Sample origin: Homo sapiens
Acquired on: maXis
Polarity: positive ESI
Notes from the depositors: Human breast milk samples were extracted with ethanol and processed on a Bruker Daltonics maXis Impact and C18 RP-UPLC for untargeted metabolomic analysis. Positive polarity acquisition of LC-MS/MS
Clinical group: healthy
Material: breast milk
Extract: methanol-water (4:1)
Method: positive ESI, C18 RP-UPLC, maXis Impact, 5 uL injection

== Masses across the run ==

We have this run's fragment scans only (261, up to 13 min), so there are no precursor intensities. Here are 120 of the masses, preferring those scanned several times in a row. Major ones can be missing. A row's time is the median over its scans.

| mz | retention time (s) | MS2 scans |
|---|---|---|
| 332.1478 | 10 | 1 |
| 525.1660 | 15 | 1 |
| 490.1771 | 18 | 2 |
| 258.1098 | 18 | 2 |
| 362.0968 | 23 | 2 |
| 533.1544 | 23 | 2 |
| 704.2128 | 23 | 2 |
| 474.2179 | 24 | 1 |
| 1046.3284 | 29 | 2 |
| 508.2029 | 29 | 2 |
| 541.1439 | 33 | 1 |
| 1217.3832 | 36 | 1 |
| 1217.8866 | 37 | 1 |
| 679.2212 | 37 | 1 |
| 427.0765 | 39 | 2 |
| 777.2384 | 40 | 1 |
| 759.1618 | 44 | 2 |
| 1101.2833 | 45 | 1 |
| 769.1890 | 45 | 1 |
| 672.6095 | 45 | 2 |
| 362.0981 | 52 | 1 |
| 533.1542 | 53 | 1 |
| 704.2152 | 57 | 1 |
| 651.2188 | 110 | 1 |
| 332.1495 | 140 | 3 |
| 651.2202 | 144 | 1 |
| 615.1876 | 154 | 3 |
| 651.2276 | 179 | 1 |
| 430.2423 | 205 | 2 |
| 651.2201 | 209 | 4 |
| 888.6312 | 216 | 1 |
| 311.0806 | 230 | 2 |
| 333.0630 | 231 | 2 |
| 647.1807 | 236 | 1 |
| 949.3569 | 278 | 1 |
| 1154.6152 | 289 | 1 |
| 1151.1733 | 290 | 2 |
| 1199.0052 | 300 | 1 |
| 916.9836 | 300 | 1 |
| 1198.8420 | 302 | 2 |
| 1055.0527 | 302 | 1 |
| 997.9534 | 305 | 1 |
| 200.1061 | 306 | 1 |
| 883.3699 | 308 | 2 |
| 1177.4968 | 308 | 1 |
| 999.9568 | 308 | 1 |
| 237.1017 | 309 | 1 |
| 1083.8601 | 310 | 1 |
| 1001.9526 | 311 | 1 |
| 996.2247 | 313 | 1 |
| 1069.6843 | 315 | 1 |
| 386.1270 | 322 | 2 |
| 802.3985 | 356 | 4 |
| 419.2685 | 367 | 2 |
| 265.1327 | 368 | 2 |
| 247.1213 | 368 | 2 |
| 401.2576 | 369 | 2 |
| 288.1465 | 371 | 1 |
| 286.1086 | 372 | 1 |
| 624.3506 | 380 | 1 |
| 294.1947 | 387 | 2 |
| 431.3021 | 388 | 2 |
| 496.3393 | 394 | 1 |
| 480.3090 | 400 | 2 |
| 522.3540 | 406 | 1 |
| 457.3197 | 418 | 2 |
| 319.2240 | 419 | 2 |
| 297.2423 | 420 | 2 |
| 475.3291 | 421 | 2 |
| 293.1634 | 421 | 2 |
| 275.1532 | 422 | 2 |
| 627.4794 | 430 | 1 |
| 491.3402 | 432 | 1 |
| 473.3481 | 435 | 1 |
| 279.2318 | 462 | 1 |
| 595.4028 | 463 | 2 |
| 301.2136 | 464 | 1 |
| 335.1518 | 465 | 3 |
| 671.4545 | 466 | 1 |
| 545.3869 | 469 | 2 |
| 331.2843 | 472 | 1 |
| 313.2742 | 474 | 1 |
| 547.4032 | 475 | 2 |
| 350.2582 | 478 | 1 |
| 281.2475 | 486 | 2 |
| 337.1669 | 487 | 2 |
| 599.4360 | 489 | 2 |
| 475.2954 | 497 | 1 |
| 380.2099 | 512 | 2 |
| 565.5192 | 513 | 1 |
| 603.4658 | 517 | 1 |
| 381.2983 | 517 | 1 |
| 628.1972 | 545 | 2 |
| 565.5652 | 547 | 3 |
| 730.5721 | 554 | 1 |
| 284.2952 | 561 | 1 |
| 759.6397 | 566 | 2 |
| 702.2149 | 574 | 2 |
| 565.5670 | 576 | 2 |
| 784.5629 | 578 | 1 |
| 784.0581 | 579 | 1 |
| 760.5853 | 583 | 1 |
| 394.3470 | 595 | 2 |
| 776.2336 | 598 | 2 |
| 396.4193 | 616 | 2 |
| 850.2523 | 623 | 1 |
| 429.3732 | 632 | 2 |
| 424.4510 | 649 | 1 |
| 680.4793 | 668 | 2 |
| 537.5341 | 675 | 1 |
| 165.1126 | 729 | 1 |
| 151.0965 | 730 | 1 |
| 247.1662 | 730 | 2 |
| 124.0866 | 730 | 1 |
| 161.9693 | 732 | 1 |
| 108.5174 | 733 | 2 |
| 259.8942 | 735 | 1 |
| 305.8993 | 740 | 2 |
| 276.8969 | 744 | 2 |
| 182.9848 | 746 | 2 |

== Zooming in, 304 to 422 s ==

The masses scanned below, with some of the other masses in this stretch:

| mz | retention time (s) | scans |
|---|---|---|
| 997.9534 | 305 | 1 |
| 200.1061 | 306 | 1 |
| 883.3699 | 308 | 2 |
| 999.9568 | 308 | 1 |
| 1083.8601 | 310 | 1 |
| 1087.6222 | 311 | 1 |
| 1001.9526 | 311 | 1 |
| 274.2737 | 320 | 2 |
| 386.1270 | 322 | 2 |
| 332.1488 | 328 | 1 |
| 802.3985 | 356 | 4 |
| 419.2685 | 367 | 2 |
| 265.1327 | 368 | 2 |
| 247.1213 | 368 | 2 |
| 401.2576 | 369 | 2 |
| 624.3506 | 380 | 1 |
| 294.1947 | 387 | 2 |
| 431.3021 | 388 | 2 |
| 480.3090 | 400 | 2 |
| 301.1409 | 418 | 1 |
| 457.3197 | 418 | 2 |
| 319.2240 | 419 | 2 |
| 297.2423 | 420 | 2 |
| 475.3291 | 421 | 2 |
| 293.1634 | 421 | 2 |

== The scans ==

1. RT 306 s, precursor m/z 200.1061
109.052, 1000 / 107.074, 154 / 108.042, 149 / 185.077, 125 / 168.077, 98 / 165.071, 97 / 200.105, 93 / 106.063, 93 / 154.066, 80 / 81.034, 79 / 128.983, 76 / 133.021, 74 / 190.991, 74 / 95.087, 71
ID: C13H14NO+; most likely C13H13NO as [M+H]+. No structure assigned. A better scan would help confirm this. Confidence 0.92.
Candidates for C13H13NO [M+H]+, with the chance of each: 4-(2-methylanilino)phenol, Cc1ccccc1Nc1ccc(O)cc1, p=0.19; something else, p=0.81

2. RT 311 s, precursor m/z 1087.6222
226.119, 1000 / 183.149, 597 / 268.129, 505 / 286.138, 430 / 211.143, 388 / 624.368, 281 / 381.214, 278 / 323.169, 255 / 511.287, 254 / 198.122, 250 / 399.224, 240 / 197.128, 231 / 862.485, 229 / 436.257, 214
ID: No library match. No confident formula.

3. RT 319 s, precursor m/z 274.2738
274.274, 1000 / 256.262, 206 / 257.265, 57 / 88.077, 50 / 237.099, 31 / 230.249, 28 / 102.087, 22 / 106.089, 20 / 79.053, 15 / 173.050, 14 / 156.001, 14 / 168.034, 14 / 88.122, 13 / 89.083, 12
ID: Assigned ions: 256.262 C16H34NO+, 230.249 C14H32NO+, 79.053 C6H7+. Composition C16H36NO2+; not identified further. Confidence 0.97.
Candidates, with the chance of each: Palmitic acid, CCCCCCCCCCCCCCCC(=O)O as [M+NH4]+, p=0.28; Lauryldiethanolamine, CCCCCCCCCCCCN(CCO)CCO as [M+H]+, p=0.08; something else, p=0.64

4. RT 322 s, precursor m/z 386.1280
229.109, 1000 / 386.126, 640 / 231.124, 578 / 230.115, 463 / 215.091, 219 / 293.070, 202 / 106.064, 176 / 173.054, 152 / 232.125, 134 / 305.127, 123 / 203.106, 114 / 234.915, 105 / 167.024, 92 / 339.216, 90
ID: C18H20N5O3S+; most likely C18H19N5O3S as [M+H]+. No structure assigned. Confidence 0.77.
Candidates for C18H19N5O3S [M+H]+, with the chance of each: COc1ccc(C)c(Nc2nccnc2NS(=O)(=O)c2cccc(N)c2)c1, p=0.16; something else, p=0.84

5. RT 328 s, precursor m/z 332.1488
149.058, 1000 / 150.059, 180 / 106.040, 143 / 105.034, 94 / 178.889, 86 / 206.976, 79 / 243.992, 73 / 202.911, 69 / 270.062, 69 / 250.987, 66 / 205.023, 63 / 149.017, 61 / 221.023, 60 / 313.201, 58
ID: Composition C18H22NO5+; not identified further. Another ion of the same compound would help confirm this. Much of the strong signal is not assigned to this ion.

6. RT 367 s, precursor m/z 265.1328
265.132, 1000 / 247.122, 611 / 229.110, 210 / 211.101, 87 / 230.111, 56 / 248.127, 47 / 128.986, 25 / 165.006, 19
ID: Tentative composition C17H17N2O+. A better scan would help confirm this. Confidence 0.76.

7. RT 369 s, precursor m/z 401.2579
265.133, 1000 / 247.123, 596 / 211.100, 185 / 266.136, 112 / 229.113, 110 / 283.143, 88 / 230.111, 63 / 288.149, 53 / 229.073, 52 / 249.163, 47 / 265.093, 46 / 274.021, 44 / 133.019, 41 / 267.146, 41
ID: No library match. Candidate ion formulas, none certain: C19H37N4O3S+ 0.09.

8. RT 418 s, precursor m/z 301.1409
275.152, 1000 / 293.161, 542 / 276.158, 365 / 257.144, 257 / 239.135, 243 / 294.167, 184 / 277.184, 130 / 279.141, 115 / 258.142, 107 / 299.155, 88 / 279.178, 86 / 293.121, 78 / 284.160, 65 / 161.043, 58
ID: Composition C16H22NaO4+; not identified further. Another ion of the same compound would help confirm this. Much of the strong signal is not assigned to this ion.

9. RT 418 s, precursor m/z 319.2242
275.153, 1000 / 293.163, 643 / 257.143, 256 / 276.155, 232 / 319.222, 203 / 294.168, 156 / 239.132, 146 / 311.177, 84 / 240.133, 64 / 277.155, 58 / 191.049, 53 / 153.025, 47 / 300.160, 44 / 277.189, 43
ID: Tentative composition C18H32NaO3+. Another ion of the same compound would help confirm this. Much of the strong signal is not assigned to this ion.

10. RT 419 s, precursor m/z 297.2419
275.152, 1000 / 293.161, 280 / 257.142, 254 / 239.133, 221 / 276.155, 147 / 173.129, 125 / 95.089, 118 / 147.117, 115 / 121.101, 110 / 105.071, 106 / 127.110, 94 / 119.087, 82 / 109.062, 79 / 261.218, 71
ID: Tentative composition C18H33O3+. Much of the strong signal is not assigned to this ion.

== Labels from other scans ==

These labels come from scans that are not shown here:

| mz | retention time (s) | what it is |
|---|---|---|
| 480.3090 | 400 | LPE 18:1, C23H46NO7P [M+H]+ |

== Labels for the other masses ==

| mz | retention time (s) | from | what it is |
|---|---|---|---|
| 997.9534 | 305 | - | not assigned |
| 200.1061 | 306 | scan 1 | probably C13H13NO [M+H]+ |
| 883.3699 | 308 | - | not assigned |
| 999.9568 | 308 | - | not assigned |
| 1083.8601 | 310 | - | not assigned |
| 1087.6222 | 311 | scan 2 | not assigned |
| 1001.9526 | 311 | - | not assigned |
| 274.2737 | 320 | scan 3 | C16H36NO2+ |
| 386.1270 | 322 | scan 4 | probably C18H19N5O3S [M+H]+ |
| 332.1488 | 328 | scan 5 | probably C18H22NO5+ (the spectrum may be mixed) |
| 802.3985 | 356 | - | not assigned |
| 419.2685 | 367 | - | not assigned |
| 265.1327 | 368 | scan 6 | tentatively C17H17N2O+ |
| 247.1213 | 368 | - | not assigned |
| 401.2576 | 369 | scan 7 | not assigned |
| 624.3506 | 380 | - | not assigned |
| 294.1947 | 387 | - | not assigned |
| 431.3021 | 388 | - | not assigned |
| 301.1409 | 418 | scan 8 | probably C16H22NaO4+ (the spectrum may be mixed) |
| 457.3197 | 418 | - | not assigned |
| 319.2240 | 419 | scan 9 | tentatively C18H32NaO3+ (the spectrum may be mixed) |
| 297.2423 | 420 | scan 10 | tentatively C18H33O3+ (the spectrum may be mixed) |
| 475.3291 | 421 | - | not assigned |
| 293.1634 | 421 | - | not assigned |